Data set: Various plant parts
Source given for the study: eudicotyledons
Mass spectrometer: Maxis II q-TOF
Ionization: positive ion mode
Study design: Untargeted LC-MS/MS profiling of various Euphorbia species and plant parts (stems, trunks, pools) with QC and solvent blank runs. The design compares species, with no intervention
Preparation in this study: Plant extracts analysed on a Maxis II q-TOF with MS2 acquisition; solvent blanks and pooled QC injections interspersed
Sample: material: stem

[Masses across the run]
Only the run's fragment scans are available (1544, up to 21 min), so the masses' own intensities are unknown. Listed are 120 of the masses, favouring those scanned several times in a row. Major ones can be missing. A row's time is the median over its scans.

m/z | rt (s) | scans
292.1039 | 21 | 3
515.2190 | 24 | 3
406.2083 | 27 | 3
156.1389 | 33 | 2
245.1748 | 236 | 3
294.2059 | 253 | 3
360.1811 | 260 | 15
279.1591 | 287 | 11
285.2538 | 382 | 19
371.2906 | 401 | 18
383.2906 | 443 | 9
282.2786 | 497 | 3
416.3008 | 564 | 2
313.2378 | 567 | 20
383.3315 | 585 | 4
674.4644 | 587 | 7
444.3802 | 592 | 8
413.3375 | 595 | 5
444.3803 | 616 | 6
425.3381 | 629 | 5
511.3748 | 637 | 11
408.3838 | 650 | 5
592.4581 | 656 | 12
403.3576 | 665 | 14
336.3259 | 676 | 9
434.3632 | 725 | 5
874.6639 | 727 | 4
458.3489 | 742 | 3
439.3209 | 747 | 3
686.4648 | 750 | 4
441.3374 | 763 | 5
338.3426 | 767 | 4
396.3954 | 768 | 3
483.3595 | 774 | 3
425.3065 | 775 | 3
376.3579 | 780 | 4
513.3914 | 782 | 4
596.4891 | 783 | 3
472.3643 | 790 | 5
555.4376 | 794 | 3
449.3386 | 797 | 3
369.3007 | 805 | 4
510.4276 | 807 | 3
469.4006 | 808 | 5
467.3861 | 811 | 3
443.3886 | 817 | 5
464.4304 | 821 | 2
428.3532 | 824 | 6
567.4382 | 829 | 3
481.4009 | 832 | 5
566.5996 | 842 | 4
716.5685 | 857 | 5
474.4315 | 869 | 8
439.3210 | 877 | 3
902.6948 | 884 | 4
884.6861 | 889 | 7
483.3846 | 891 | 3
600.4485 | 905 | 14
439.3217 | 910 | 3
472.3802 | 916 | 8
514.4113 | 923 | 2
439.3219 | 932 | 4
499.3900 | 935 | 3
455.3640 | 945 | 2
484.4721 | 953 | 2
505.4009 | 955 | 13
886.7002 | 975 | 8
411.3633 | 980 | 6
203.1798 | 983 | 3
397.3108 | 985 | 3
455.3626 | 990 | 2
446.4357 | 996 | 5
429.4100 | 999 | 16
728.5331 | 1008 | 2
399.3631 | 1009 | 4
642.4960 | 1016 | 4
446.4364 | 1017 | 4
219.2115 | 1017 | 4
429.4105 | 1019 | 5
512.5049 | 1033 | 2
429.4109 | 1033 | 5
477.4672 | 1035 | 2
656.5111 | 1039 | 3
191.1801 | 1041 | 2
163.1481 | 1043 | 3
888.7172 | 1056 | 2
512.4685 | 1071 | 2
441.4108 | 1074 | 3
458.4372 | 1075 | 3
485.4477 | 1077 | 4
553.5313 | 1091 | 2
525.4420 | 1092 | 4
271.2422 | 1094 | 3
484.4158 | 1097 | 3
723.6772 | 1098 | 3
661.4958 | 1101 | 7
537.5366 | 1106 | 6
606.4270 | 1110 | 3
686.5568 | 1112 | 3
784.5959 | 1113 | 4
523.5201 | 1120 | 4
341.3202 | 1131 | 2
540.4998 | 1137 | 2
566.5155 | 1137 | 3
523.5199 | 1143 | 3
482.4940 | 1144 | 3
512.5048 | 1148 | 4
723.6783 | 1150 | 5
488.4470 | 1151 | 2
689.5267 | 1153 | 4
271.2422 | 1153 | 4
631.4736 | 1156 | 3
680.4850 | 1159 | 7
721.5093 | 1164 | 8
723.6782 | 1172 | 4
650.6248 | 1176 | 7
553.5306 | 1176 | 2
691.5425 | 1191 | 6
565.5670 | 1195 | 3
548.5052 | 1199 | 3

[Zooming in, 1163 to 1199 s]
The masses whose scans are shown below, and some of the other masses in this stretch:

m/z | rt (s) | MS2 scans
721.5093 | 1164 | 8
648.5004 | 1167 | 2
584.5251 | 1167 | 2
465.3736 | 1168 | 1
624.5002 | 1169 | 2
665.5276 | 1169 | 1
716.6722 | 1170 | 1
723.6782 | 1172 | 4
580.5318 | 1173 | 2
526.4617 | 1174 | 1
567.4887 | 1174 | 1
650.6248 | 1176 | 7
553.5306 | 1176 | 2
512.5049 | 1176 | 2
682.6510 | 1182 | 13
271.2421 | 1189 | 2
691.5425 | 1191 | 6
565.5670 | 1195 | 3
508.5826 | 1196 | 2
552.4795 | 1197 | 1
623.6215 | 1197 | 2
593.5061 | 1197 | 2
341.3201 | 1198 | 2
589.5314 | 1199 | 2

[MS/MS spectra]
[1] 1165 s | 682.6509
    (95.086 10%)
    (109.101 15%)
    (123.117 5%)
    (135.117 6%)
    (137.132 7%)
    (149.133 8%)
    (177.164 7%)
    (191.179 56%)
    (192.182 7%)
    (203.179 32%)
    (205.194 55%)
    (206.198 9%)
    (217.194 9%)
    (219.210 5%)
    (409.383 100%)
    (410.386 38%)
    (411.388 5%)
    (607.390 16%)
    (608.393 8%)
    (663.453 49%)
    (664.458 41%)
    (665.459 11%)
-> C46H84NO2+; most likely C46H80O2 as [M+NH4]+. No structure assigned. Estimated probability 0.90.
Peak assignments:
m/z 409.383 C30H49+
m/z 219.210 C16H27+
m/z 217.194 C16H25+
m/z 205.194 C15H25+
m/z 203.179 C15H23+
m/z 191.179 C14H23+
m/z 177.164 C13H21+
m/z 137.132 C10H17+
m/z 109.101 C8H13+
m/z 95.086 C7H11+

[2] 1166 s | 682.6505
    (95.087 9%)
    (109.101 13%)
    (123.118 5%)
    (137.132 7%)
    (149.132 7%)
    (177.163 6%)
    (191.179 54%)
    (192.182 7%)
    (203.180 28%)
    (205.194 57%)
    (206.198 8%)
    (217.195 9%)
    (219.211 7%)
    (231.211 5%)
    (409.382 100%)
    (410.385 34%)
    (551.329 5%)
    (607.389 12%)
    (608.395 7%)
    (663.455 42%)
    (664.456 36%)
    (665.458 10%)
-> C46H84NO2+; most likely C46H80O2 as [M+NH4]+. No structure assigned. Estimated probability 0.91.
Peak assignments:
m/z 409.382 C30H49+
m/z 231.211 C17H27+
m/z 219.211 C16H27+
m/z 217.195 C16H25+
m/z 205.194 C15H25+
m/z 203.180 C15H23+
m/z 191.179 C14H23+
m/z 177.163 C13H21+
m/z 137.132 C10H17+
m/z 109.101 C8H13+
m/z 95.087 C7H11+

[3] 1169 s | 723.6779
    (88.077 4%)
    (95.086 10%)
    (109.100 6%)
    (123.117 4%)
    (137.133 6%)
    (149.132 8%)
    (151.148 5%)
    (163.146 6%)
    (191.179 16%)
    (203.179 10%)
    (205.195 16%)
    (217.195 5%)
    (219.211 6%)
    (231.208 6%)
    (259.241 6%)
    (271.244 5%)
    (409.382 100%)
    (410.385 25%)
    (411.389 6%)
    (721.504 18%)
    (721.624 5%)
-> Ion formula probably C48H87N2O2+. This ion alone may not settle the call. Estimated probability 0.87.
Peak assignments:
m/z 409.382 C30H49+
m/z 259.241 C19H31+
m/z 231.208 C12H27N2O2+
m/z 219.211 C16H27+
m/z 217.195 C16H25+
m/z 205.195 C15H25+
m/z 203.179 C15H23+
m/z 191.179 C14H23+
m/z 151.148 C11H19+
m/z 137.133 C10H17+
m/z 109.100 C8H13+
m/z 95.086 C7H11+

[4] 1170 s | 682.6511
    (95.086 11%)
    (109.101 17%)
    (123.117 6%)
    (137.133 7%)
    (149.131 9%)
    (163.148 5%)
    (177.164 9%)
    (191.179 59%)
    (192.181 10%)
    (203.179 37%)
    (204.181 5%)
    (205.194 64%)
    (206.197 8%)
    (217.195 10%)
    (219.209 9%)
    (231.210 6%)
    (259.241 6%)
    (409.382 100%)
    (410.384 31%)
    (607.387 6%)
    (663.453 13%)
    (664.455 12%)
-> C46H84NO2+; most likely C46H80O2 as [M+NH4]+. No structure assigned. Estimated probability 0.92.
Peak assignments:
m/z 409.382 C30H49+
m/z 259.241 C19H31+
m/z 231.210 C17H27+
m/z 217.195 C16H25+
m/z 205.194 C15H25+
m/z 203.179 C15H23+
m/z 191.179 C14H23+
m/z 177.164 C13H21+
m/z 137.133 C10H17+
m/z 109.101 C8H13+
m/z 95.086 C7H11+

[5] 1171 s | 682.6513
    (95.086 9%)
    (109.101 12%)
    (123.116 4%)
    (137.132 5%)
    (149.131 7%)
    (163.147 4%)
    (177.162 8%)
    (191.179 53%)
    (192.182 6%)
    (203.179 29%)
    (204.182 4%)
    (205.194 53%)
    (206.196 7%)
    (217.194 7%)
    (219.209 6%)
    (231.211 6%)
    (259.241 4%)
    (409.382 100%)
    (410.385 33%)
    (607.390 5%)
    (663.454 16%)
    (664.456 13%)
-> C46H84NO2+; most likely C46H80O2 as [M+NH4]+. No structure assigned. Estimated probability 0.92.
Peak assignments:
m/z 409.382 C30H49+
m/z 259.241 C19H31+
m/z 231.211 C17H27+
m/z 219.209 C16H27+
m/z 217.194 C16H25+
m/z 205.194 C15H25+
m/z 203.179 C15H23+
m/z 191.179 C14H23+
m/z 177.162 C13H21+
m/z 137.132 C10H17+
m/z 109.101 C8H13+
m/z 95.086 C7H11+

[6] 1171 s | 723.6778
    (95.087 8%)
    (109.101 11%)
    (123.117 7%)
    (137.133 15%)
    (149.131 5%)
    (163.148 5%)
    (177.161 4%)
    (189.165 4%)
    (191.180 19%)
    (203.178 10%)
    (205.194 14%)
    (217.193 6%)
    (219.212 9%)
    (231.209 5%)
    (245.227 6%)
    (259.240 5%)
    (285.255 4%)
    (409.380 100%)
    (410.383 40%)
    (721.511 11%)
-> Ion formula probably C48H87N2O2+. This ion alone may not settle the call. Estimated probability 0.79.
Peak assignments:
m/z 259.240 C19H31+
m/z 245.227 C18H29+
m/z 231.209 C17H27+
m/z 219.212 C16H27+
m/z 205.194 C15H25+
m/z 203.178 C15H23+
m/z 191.180 C14H23+
m/z 177.161 C8H21N2O2+
m/z 137.133 C10H17+
m/z 109.101 C8H13+

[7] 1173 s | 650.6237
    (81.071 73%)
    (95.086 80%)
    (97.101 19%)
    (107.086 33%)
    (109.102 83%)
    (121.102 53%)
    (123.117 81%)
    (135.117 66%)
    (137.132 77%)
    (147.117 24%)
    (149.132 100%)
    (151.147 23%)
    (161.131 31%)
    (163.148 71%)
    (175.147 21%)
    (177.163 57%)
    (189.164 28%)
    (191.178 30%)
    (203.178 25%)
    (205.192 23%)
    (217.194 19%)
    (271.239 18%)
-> Ranked ion formulas (unconfirmed): C45H80NO+, score 0.61. If right, neutral C45H76O, [M+NH4]+. If C45H80NO+: fragment formulas: 217.194 C16H25+, 203.178 C15H23+, 191.178 C14H23+, 189.164 C14H21+, 177.163 C13H21+, 161.131 C12H17+, 151.147 C11H19+, 147.117 C11H15+, 137.132 C10H17+, 109.102 C8H13+, 107.086 C8H11+, 97.101 C7H13+, 95.086 C7H11+, 81.071 C6H9+. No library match.

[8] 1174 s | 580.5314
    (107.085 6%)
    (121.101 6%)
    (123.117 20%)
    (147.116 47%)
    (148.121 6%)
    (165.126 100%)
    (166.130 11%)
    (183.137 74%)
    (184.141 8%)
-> Ion formula probably C36H70NO4+. Estimated probability 0.59.
Peak assignments:
m/z 183.137 C11H19O2+
m/z 165.126 C11H17O+
m/z 147.116 C11H15+
m/z 107.085 C8H11+

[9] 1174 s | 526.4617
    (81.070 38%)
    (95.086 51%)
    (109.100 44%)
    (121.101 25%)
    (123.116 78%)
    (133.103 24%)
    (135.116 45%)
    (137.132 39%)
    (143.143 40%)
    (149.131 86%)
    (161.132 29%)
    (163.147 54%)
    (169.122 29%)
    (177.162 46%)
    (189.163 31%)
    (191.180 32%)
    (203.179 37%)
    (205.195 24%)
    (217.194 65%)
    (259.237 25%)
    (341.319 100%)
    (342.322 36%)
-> Ion formula probably C35H60NO2+. Estimated probability 0.57.
Peak assignments:
m/z 341.319 C25H41+
m/z 217.194 C16H25+
m/z 205.195 C15H25+
m/z 203.179 C15H23+
m/z 191.180 C14H23+
m/z 189.163 C14H21+
m/z 169.122 C10H17O2+
m/z 161.132 C12H17+
m/z 143.143 C9H19O+
m/z 137.132 C10H17+
m/z 95.086 C7H11+
m/z 81.070 C6H9+

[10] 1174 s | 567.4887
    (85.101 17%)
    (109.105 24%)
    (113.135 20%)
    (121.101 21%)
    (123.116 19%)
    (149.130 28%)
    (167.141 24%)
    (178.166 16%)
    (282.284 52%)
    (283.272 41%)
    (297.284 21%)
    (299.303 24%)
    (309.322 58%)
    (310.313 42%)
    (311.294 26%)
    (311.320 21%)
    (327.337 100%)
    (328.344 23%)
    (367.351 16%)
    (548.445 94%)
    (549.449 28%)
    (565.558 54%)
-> Small ions: 85.101 C6H13+. No formula scored well. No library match.

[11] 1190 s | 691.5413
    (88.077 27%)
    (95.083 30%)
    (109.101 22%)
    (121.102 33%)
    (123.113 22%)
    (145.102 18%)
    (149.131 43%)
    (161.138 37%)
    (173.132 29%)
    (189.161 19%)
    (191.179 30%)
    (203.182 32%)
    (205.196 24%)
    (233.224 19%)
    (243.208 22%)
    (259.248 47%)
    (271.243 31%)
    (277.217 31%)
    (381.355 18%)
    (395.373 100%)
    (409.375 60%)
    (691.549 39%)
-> Small ions: 145.102 C11H13+, 109.101 C8H13+, 88.077 C4H10NO+. No formula scored well. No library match.

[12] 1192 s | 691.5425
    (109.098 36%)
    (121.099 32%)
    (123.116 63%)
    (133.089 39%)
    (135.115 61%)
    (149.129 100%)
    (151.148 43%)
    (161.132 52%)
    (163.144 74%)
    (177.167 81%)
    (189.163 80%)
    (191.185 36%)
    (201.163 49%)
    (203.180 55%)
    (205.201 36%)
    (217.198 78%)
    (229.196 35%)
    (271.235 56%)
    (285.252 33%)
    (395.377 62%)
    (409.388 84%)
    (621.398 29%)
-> Ion formula probably C44H71N2O4+. Estimated probability 0.57.
Peak assignments:
m/z 285.252 C16H33N2O2+
m/z 229.196 C17H25+
m/z 203.180 C15H23+
m/z 201.163 C15H21+
m/z 189.163 C14H21+
m/z 161.132 C12H17+
m/z 151.148 C11H19+
m/z 133.089 C9H11N+•

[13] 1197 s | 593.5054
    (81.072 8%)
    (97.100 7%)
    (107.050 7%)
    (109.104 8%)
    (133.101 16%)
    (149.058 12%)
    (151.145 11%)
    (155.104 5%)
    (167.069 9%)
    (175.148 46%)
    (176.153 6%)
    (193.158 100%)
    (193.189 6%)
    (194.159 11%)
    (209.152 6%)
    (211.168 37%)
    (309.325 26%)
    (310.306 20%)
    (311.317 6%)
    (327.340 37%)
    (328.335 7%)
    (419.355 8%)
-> Ion formula probably C39H65N2O2+. This ion alone may not settle the call. Estimated probability 0.75.
Peak assignments:
m/z 309.325 C20H41N2+
m/z 211.168 C13H23O2+
m/z 193.158 C13H21O+
m/z 175.148 C13H19+
m/z 133.101 C10H13+
m/z 97.100 C7H13+

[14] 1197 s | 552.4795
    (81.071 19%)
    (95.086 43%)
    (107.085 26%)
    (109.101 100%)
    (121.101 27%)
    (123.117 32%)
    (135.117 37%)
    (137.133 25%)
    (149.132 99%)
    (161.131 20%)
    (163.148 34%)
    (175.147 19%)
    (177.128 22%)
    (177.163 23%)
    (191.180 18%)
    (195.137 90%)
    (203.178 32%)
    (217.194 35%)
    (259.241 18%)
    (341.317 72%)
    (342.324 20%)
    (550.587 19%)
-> Ranked ion formulas (unconfirmed): C37H62NO2+, score 0.70. If C37H62NO2+: assigned product ions: 259.241 C19H31+, 217.194 C16H25+, 203.178 C15H23+, 195.137 C12H19O2+, 191.180 C14H23+, 177.163 C13H21+, 177.128 C12H17O+, 175.147 C13H19+, 137.133 C10H17+, 109.101 C8H13+, 107.085 C8H11+, 95.086 C7H11+. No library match. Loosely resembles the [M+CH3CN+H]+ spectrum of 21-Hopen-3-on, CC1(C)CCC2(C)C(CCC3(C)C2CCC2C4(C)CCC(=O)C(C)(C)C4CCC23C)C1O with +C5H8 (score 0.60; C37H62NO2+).

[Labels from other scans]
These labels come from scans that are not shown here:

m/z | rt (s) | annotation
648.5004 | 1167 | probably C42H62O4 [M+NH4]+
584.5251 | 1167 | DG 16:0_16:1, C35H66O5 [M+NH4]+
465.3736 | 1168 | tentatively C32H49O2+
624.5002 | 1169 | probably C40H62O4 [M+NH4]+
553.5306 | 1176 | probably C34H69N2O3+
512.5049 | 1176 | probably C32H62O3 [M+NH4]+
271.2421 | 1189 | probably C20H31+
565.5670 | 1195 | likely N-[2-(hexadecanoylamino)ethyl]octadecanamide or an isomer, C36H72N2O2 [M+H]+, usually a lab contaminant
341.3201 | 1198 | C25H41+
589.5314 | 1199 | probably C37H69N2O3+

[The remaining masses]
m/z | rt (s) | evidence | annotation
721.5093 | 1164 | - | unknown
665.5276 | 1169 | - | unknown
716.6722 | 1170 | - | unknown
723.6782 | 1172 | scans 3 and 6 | tentatively C48H87N2O2+
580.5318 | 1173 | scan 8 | tentatively C36H70NO4+
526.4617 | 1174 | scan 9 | tentatively C35H60NO2+
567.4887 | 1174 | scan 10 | unknown
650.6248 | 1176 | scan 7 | unknown
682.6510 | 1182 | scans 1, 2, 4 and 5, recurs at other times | probably C46H80O2 [M+NH4]+ (perhaps background, or a peak's tail)
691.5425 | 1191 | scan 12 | tentatively C44H71N2O4+
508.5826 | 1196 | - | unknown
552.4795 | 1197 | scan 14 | unknown
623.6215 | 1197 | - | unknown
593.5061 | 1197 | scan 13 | tentatively C39H65N2O2+